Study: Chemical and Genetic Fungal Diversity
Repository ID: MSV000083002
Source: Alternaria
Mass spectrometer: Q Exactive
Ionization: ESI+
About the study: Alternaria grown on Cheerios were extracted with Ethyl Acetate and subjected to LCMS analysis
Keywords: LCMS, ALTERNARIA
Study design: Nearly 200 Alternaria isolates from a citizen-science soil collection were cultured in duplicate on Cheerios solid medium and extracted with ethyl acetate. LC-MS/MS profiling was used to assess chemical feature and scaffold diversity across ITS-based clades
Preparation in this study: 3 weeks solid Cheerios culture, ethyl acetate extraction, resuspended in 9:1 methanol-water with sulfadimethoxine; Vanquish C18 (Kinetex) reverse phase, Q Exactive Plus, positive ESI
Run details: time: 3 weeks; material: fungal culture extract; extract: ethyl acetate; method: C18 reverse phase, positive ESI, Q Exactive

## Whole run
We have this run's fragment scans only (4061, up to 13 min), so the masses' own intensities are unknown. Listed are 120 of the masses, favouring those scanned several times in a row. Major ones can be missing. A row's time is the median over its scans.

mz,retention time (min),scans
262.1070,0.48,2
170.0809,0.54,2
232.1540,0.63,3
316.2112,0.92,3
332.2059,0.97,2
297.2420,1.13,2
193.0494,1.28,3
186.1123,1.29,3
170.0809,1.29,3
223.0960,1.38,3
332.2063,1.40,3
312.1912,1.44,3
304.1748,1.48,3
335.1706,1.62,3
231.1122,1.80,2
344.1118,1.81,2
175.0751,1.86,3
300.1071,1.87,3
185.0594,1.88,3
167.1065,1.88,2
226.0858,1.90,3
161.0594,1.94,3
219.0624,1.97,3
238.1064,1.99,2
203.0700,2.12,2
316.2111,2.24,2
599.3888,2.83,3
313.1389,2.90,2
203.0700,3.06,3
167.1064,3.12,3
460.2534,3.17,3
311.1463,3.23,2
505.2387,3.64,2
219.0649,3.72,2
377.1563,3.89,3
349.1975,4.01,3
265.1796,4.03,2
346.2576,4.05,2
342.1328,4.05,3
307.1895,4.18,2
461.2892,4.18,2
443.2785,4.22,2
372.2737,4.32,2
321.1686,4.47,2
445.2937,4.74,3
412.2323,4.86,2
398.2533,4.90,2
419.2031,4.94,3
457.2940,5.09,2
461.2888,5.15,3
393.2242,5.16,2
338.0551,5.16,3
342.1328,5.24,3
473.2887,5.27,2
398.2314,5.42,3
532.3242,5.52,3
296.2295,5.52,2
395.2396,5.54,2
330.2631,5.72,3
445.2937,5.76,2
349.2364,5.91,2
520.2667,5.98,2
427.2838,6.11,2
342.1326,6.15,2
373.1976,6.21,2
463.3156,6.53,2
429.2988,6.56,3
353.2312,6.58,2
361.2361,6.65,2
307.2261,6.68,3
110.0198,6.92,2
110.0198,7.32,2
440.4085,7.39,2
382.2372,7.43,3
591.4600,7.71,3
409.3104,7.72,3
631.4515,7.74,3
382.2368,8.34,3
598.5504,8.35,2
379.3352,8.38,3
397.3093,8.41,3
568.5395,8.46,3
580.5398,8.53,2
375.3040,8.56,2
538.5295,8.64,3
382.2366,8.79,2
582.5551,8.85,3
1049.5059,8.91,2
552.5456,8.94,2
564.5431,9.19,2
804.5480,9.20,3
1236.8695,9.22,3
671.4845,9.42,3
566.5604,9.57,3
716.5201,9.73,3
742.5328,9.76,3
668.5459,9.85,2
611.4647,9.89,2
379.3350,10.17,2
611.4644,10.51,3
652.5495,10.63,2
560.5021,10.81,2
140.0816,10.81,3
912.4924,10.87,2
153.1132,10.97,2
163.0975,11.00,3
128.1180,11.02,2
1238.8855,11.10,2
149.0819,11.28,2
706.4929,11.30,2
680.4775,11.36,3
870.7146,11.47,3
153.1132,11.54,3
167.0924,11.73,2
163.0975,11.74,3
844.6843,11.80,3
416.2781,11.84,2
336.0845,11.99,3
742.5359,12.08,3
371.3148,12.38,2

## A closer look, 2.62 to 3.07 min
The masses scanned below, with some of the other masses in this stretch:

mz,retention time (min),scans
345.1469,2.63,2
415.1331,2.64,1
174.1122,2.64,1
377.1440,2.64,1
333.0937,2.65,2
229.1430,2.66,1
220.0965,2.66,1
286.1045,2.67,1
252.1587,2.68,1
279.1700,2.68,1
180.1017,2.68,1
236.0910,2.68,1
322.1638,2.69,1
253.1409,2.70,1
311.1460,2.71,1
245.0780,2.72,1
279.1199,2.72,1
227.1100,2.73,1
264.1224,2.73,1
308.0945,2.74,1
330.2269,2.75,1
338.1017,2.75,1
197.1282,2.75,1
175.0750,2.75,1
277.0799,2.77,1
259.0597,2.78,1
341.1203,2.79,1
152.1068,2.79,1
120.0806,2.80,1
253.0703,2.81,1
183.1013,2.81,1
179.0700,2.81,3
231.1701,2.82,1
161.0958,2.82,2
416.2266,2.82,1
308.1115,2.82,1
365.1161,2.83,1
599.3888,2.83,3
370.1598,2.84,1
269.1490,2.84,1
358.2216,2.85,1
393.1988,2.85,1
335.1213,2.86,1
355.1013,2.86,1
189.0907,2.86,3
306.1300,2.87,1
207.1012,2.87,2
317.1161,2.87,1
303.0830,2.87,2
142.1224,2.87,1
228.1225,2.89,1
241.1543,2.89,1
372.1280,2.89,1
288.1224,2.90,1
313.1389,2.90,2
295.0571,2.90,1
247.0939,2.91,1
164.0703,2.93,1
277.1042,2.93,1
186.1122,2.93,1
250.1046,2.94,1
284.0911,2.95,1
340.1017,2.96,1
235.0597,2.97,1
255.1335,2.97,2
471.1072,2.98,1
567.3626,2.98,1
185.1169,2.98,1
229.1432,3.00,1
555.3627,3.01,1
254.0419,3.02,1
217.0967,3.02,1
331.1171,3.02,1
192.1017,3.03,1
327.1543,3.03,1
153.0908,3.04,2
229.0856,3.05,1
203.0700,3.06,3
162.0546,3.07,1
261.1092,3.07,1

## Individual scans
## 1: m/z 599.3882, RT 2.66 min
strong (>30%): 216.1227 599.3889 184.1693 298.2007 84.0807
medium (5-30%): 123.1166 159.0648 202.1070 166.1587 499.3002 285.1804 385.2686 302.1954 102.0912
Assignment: Best ion formula, uncertain: C31H55N2O9+. Confidence 0.67.
Annotated peaks:
599.3889 C31H55N2O9+ precursor
499.3002 C25H43N2O8+
385.2686 C20H37N2O5+
302.1954 C15H28NO5+
298.2007 C16H28NO4+
285.1804 C14H25N2O4+
216.1227 C10H18NO4+
202.1070 C9H16NO4+
184.1693 C11H22NO+
166.1587 C11H20N+
159.0648 C7H11O4+
123.1166 C9H15+
102.0912 C5H12NO+
84.0807 C5H10N+

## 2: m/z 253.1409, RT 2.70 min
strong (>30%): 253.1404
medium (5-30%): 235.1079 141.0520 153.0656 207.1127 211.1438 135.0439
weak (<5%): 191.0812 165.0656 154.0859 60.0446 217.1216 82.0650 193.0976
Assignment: Fragments with one fitting formula: 82.0650 C5H8N+, 60.0446 C2H6NO+.

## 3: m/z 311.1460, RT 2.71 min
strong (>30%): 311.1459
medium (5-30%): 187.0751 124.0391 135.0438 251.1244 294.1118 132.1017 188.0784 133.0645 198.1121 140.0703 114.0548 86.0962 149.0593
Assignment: Neutral losses: C2H4O2 to 251.1244. Fragments with one fitting formula: 140.0703 C7H10NO2+, 132.1017 C6H14NO2+, 124.0391 C6H6NO2+, 114.0548 C5H8NO2+, 86.0962 C5H12N+. Often a marker: 86.0962 (leucine or isoleucine immonium); isomers are possible.

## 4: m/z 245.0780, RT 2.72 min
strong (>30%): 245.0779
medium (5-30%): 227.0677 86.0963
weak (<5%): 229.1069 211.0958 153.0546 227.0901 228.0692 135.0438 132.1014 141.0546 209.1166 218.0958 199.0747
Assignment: Neutral losses: H2O to 227.0677. Fragments with one fitting formula: 153.0546 C8H9O3+, 141.0546 C7H9O3+, 86.0963 C5H12N+. Often a marker: 86.0963 (leucine or isoleucine immonium); isomers are possible.

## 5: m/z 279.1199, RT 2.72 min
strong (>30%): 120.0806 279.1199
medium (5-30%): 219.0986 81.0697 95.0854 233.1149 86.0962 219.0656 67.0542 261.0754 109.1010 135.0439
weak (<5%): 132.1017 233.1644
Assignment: Neutral losses: C2H4O2 to 219.0986. Fragments with one fitting formula: 120.0806 C8H10N+, 109.1010 C8H13+, 95.0854 C7H11+, 86.0962 C5H12N+, 81.0697 C6H9+, 67.0542 C5H7+. Often a marker: 120.0806 (phenylalanine immonium); isomers are possible.

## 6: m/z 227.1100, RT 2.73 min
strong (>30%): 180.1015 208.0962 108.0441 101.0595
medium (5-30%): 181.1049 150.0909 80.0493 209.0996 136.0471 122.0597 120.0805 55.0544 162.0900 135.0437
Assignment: C11H16NO4+; most likely C11H15NO4 as [M+H]+. No structure assigned. What was isolated is the M+1 isotope of that ion. Confidence 0.93.

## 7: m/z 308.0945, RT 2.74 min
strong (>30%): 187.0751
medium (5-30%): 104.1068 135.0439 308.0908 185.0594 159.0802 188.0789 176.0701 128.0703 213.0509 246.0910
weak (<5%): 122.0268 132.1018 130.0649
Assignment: Best ion formula, uncertain: C15H18NO4S+. Confidence 0.57.
Annotated peaks:
187.0751 C12H11O2+
185.0594 C12H9O2+
176.0701 C10H10NO2+
159.0802 C11H11O+
135.0439 C8H7O2+
130.0649 C9H8N+
128.0703 C6H10NO2+
122.0268 C3H8NO2S+

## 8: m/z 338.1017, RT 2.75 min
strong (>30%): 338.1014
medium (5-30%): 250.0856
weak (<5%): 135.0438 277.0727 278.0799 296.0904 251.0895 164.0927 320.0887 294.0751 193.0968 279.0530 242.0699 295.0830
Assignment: C19H16NO5+; most likely C19H15NO5 as [M+H]+. No structure assigned. Confidence 0.87.
Annotated peaks:
338.1014 C19H16NO5+ precursor
296.0904 C17H14NO4+ (C2H2O lost)
294.0751 C17H12NO4+ (C2H4O lost)
278.0799 C17H12NO3+ (C2H4O2 lost)
277.0727 C17H11NO3+•
250.0856 C16H12NO2+ (C3H4O3 lost)
135.0438 C8H7O2+

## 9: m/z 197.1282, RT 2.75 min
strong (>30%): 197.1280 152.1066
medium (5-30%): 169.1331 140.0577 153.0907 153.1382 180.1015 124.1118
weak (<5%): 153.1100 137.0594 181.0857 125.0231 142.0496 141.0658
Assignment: Ion formula C10H17N2O2+; adduct and structure open. Confidence 1.00.
Annotated peaks:
197.1280 C10H17N2O2+ precursor
180.1015 C10H14NO2+ (NH3 lost)
169.1331 C9H17N2O+ (CO lost)
153.1382 C9H17N2+ (CO2 lost)
153.0907 C9H13O2+ (CH4N2 lost)
152.1066 C9H14NO+ (CH3NO lost)
140.0577 C6H8N2O2+•
137.0594 C8H9O2+ (C2H8N2 lost)
124.1118 C8H14N+ (C2H3NO2 lost)

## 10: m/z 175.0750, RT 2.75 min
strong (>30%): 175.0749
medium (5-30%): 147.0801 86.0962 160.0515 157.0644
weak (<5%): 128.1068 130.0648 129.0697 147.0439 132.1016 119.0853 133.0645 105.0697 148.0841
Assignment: Neutral losses: H2O to 157.0644, CO to 147.0801, CH2O2 to 129.0697. Fragments with one fitting formula: 130.0648 C9H8N+, 129.0697 C10H9+, 128.1068 C7H14NO+, 119.0853 C9H11+, 105.0697 C8H9+, 86.0962 C5H12N+. Often a marker: 86.0962 (leucine or isoleucine immonium); isomers are possible.

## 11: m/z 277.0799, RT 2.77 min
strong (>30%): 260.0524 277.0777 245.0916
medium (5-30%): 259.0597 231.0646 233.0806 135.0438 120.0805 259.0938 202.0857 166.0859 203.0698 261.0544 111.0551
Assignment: Likely calcium adduct ion: CaC7H20NO6Na+. Confidence 0.62.

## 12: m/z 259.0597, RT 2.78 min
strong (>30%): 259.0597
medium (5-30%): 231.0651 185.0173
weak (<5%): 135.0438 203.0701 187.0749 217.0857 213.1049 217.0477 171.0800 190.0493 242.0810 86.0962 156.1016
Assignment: Neutral losses: CO to 231.0651.

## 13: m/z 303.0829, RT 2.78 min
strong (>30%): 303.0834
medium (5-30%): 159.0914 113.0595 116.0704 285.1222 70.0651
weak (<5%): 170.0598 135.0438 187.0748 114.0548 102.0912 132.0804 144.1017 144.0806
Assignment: Fragments with one fitting formula: 144.1017 C7H14NO2+, 116.0704 C5H10NO2+, 114.0548 C5H8NO2+, 113.0595 C6H9O2+, 102.0912 C5H12NO+, 70.0651 C4H8N+. Often a marker: 70.0651 (proline immonium); isomers are possible. Formula candidates: C12H19N2O3S2+ 0.16.

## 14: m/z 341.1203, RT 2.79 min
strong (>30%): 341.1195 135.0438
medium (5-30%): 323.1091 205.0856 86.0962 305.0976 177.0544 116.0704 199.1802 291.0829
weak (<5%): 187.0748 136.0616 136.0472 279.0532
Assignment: Neutral losses: H2O to 323.1091. Fragments with one fitting formula: 136.0616 C5H6N5+, 116.0704 C5H10NO2+, 86.0962 C5H12N+. Often a marker: 86.0962 (leucine or isoleucine immonium); isomers are possible.

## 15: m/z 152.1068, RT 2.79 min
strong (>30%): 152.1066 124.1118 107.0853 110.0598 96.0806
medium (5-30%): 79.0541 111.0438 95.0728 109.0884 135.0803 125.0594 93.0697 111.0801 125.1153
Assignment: Ion formula C9H14NO+; adduct and structure open. Confidence 1.00.
Annotated peaks:
152.1066 C9H14NO+ precursor
135.0803 C9H11O+ (NH3 lost)
124.1118 C8H14N+ (CO lost)
111.0801 C7H11O+ (C2H3N lost)
110.0598 C6H8NO+ (C3H6 lost)
107.0853 C8H11+ (CH3NO lost)
96.0806 C6H10N+ (C3H4O lost)
93.0697 C7H9+ (C2H5NO lost)
79.0541 C6H7+ (C3H7NO lost)

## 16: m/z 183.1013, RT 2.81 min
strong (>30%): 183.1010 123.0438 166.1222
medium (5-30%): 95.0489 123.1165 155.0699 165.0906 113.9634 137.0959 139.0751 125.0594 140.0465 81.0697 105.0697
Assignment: C10H15O3+; most likely C10H14O3 as [M+H]+. No structure assigned. Confidence 0.91.
Annotated peaks:
183.1010 C10H15O3+ precursor
165.0906 C10H13O2+ (H2O lost)
155.0699 C8H11O3+ (C2H4 lost)
140.0465 C7H8O3+•
139.0751 C8H11O2+ (C2H4O lost)
137.0959 C9H13O+ (CH2O2 lost)
125.0594 C7H9O2+ (C3H6O lost)
123.0438 C7H7O2+ (C3H8O lost)
105.0697 C8H9+ (C2H6O3 lost)
95.0489 C6H7O+ (C4H8O2 lost)
81.0697 C6H9+

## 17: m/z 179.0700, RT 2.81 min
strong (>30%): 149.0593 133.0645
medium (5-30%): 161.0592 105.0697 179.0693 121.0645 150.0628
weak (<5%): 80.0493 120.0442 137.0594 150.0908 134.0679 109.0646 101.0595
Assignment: C10H11O3+; most likely C10H10O3 as [M+H]+. No structure assigned. Confidence 0.91.
Annotated peaks:
179.0693 C10H11O3+ precursor
161.0592 C10H9O2+ (H2O lost)
149.0593 C9H9O2+ (CH2O lost)
137.0594 C8H9O2+ (C2H2O lost)
133.0645 C9H9O+ (CH2O2 lost)
121.0645 C8H9O+ (C2H2O2 lost)
105.0697 C8H9+ (C2H2O3 lost)

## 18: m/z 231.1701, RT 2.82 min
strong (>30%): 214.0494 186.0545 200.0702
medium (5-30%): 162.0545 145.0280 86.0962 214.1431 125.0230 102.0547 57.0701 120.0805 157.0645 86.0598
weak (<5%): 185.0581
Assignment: Ion formula C11H23N2O3+; adduct and structure open. This scan alone may not settle the call. Some main peaks are unassigned, so the spectrum may be mixed.

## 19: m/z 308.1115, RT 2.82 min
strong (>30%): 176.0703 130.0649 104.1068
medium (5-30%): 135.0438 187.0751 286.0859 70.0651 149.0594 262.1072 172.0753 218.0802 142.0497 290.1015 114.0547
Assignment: Best ion formula, uncertain: C15H18NO6+. Confidence 0.59.
Annotated peaks:
290.1015 C15H16NO5+ (H2O lost)
262.1072 C14H16NO4+ (CH2O2 lost)
218.0802 C12H12NO3+ (C3H6O3 lost)
187.0751 C12H11O2+
176.0703 C10H10NO2+
172.0753 C11H10NO+
149.0594 C9H9O2+
142.0497 C6H8NO3+
135.0438 C8H7O2+
130.0649 C9H8N+
114.0547 C5H8NO2+
70.0651 C4H8N+

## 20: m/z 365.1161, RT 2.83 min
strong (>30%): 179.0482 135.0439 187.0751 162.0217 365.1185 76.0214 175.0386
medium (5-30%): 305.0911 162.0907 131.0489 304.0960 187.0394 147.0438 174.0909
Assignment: Formula candidates: C17H21N2O5S+ 0.36.

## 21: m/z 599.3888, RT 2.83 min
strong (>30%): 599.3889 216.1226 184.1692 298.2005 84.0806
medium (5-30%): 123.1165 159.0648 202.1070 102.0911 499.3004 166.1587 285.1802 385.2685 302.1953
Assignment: Best ion formula, uncertain: C31H55N2O9+. Confidence 0.67.
Annotated peaks:
599.3889 C31H55N2O9+ precursor
499.3004 C25H43N2O8+
385.2685 C20H37N2O5+
302.1953 C15H28NO5+
298.2005 C16H28NO4+
285.1802 C14H25N2O4+
216.1226 C10H18NO4+
202.1070 C9H16NO4+
184.1692 C11H22NO+
166.1587 C11H20N+
159.0648 C7H11O4+
123.1165 C9H15+
102.0911 C5H12NO+
84.0806 C5H10N+

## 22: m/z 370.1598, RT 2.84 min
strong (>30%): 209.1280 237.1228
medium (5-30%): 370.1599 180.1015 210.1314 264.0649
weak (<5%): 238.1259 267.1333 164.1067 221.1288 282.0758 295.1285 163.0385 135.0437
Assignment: Formula candidates: C16H24N3O7+ 0.30.

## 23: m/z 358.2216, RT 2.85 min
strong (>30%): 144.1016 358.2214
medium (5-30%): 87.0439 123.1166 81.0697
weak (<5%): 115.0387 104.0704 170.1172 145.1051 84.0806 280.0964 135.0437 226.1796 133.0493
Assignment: C18H32NO6+; most likely C18H31NO6 as [M+H]+. No structure assigned. Confidence 0.71.
Annotated peaks:
358.2214 C18H32NO6+ precursor
170.1172 C9H16NO2+
144.1016 C7H14NO2+
123.1166 C9H15+
115.0387 C5H7O3+
104.0704 C4H10NO2+
87.0439 C4H7O2+
81.0697 C6H9+

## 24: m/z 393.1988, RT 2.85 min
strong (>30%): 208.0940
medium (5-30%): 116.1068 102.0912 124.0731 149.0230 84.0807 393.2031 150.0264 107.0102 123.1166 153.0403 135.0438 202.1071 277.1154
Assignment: Best ion formula, uncertain: C18H30N2NaO6+. Confidence 0.88.
Annotated peaks:
393.2031 C18H30N2NaO6+ precursor
277.1154 C12H18N2NaO4+
208.0940 C9H15NNaO3+
202.1071 C9H16NO4+
149.0230 C8H5O3+
135.0438 C8H7O2+
124.0731 C5H11NNaO+
123.1166 C9H15+
116.1068 C6H14NO+
107.0102 C4H4NaO2+
102.0912 C5H12NO+
84.0807 C5H10N+

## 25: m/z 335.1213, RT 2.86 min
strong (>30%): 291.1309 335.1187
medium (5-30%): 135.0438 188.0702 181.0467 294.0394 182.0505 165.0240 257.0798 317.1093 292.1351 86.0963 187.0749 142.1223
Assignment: Neutral losses: CO2 to 291.1309. Fragments with one fitting formula: 142.1223 C8H16NO+, 86.0963 C5H12N+.

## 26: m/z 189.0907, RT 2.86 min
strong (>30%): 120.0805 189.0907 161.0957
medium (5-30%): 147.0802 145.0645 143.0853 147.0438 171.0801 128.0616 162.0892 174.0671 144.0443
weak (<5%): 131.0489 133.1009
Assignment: Neutral losses: CO to 161.0957, C2H2O to 147.0802, C3H6 to 147.0438, CH2O2 to 143.0853. Fragments with one fitting formula: 143.0853 C11H11+, 120.0805 C8H10N+. Often a marker: 120.0805 (phenylalanine immonium); isomers are possible.

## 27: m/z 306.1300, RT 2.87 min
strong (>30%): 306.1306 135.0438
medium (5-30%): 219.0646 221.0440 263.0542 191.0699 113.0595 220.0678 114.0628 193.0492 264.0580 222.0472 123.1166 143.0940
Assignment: Best ion formula, uncertain: C14H21NNaO5+. This ion alone may not settle the call. Confidence 0.81.
Annotated peaks:
306.1306 C14H21NNaO5+ precursor
219.0646 C12H11O4+
193.0492 C10H9O4+
191.0699 C11H11O3+
135.0438 C8H7O2+
123.1166 C9H15+
113.0595 C6H9O2+

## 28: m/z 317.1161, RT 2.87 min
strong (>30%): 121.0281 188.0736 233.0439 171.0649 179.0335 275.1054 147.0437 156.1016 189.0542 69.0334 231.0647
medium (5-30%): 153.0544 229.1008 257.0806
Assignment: C13H21N2O5S+; most likely C13H20N2O5S as [M+H]+. No structure assigned. This scan alone may not settle the call. Confidence 0.86.
Annotated peaks:
275.1054 C11H19N2O4S+ (C2H2O lost)
229.1008 C10H17N2O2S+ (C3H4O3 lost)
189.0542 C11H9O3+
188.0736 C8H14NO2S+
179.0335 C9H7O4+
171.0649 C8H11O4+
156.1016 C8H14NO2+
153.0544 C8H9O3+
147.0437 C9H7O2+
121.0281 C7H5O2+
69.0334 C4H5O+

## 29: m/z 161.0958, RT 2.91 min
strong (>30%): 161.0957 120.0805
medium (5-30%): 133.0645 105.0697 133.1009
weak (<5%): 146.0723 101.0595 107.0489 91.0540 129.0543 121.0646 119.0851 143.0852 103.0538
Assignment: Neutral losses: C2H4 to 133.0645. Fragments with one fitting formula: 133.1009 C10H13+, 120.0805 C8H10N+, 105.0697 C8H9+. Often a marker: 120.0805 (phenylalanine immonium); isomers are possible.

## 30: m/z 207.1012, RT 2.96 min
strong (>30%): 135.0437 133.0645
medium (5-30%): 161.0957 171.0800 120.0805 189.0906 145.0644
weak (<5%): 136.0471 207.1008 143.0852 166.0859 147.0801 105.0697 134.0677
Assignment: Ion formula C12H15O3+; adduct and structure open. Confidence 1.00.
Annotated peaks:
207.1008 C12H15O3+ precursor
189.0906 C12H13O2+ (H2O lost)
171.0800 C12H11O+ (2 H2O lost)
161.0957 C11H13O+ (CH2O2 lost)
145.0644 C10H9O+ (C2H6O2 lost)
143.0852 C11H11+ (CH2O2 + H2O lost)
135.0437 C8H7O2+ (C4H8O lost)
133.0645 C9H9O+ (C3H6O2 lost)

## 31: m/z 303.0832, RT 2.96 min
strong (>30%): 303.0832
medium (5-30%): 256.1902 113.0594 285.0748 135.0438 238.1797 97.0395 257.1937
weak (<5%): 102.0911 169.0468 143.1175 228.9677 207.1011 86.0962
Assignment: Fragments with one fitting formula: 143.1175 C7H15N2O+, 113.0594 C6H9O2+, 102.0911 C5H12NO+, 97.0395 C4H5N2O+, 86.0962 C5H12N+.

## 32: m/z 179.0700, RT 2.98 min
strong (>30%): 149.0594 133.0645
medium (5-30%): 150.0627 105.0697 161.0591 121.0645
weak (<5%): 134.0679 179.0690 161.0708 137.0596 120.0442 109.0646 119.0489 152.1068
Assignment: C10H11O3+; most likely C10H10O3 as [M+H]+. No structure assigned. Confidence 0.91.
Annotated peaks:
179.0690 C10H11O3+ precursor
161.0591 C10H9O2+ (H2O lost)
149.0594 C9H9O2+ (CH2O lost)
133.0645 C9H9O+ (CH2O2 lost)
121.0645 C8H9O+ (C2H2O2 lost)
105.0697 C8H9+ (C2H2O3 lost)

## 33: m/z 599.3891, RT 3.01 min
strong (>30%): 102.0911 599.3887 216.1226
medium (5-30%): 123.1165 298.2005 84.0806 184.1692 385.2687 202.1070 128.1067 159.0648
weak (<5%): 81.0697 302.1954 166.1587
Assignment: Formula candidates: C31H55N2O9+ 0.65. If C31H55N2O9+: fragments: 385.2687 C20H37N2O5+, 302.1954 C15H28NO5+, 298.2005 C16H28NO4+, 216.1226 C10H18NO4+, 202.1070 C9H16NO4+, 184.1692 C11H22NO+, 166.1587 C11H20N+, 159.0648 C7H11O4+, 128.1067 C7H14NO+, 123.1165 C9H15+, 102.0911 C5H12NO+, 84.0806 C5H10N+, 81.0697 C6H9+.

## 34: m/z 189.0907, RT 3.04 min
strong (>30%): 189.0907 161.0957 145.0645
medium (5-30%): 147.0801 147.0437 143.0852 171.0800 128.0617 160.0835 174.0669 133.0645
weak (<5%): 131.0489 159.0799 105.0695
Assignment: Ion formula C12H13O2+; adduct and structure open. Confidence 1.00.
Annotated peaks:
189.0907 C12H13O2+ precursor
174.0669 C11H10O2+•
171.0800 C12H11O+ (H2O lost)
161.0957 C11H13O+ (CO lost)
159.0799 C11H11O+ (CH2O lost)
147.0801 C10H11O+ (C2H2O lost)
147.0437 C9H7O2+ (C3H6 lost)
145.0645 C10H9O+ (C2H4O lost)
143.0852 C11H11+ (CH2O2 lost)
133.0645 C9H9O+ (C3H4O lost)
131.0489 C9H7O+ (C3H6O lost)
128.0617 C10H8+•
105.0695 C8H9+ (C4H4O2 lost)

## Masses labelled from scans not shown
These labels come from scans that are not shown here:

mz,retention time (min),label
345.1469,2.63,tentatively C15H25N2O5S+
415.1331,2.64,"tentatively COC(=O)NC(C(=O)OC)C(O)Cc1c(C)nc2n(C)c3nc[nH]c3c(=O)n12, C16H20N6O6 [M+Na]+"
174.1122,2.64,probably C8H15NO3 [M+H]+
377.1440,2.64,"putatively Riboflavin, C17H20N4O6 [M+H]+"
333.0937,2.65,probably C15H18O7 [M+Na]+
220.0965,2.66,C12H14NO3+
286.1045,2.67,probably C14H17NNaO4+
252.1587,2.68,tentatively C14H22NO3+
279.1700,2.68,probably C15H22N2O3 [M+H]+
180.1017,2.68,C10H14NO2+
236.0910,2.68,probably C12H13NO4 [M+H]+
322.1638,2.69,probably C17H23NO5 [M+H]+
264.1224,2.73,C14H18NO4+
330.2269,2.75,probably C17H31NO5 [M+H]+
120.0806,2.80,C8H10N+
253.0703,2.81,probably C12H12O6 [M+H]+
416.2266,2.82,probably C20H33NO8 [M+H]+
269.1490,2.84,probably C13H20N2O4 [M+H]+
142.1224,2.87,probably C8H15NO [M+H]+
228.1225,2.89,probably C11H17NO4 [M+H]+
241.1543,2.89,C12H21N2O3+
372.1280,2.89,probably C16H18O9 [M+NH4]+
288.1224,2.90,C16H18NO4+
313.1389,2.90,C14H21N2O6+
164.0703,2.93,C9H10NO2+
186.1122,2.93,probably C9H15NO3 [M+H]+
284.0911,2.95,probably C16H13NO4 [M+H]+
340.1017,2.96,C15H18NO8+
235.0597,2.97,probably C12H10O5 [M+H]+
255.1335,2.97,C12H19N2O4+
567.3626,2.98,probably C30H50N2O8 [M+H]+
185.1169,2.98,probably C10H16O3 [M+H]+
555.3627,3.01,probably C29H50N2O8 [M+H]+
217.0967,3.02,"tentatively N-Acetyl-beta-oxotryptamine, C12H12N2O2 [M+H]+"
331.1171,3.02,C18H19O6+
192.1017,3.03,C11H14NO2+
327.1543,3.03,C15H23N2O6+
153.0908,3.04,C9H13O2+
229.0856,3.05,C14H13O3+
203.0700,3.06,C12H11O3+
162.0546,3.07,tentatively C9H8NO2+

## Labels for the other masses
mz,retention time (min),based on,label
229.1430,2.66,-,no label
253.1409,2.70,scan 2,no label
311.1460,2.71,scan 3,no label
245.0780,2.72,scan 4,no label
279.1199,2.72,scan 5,no label
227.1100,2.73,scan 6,perhaps an isotope peak of C11H16NO4+
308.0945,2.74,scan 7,tentatively C15H18NO4S+
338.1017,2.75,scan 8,probably C19H15NO5 [M+H]+
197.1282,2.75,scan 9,C10H17N2O2+
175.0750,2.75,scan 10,no label
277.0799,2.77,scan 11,probably a calcium adduct ion
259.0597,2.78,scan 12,no label
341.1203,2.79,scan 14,no label
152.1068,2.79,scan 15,C9H14NO+
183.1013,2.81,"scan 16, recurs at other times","probably C10H14O3 [M+H]+ (perhaps background, or a peak's tail)"
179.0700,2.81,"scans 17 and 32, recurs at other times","probably C10H10O3 [M+H]+ (perhaps background, or a peak's tail)"
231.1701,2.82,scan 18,probably C11H23N2O3+ (the spectrum may be mixed)
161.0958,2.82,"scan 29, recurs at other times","no label (perhaps background, or a peak's tail)"
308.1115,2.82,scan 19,tentatively C15H18NO6+
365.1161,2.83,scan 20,no label
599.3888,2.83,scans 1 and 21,tentatively C31H55N2O9+
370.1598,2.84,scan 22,no label
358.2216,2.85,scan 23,probably C18H31NO6 [M+H]+
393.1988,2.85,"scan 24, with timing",probably [2M+Na]+ of the molecule that gives 186.1122 (C9H15NO3)
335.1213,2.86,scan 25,no label
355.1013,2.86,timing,probably [M+H]+ of the molecule that gives 372.1280 (C16H18O9)
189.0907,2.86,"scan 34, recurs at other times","C12H13O2+ (perhaps background, or a peak's tail)"
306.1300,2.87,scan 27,tentatively C14H21NNaO5+
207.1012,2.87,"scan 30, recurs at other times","C12H15O3+ (perhaps background, or a peak's tail)"
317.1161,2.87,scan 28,probably C13H20N2O5S [M+H]+
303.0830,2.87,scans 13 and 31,no label
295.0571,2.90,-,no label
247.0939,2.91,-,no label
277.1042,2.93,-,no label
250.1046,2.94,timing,probably [M+Na]+ of the molecule that gives 228.1225 (C11H17NO4)
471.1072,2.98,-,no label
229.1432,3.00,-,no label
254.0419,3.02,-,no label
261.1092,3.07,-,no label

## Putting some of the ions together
- At 2.89 min, 2 masses probably come from one molecule, C11H17NO4: 228.1225 [M+H]+ and 250.1046 [M+Na]+.
- At 2.89 min, 2 masses probably come from one molecule, C16H18O9: 372.1280 [M+NH4]+ and 355.1013 [M+H]+.
- At 2.93 min, 2 masses probably come from one molecule, C9H15NO3: 186.1122 [M+H]+ and 393.1988 [2M+Na]+.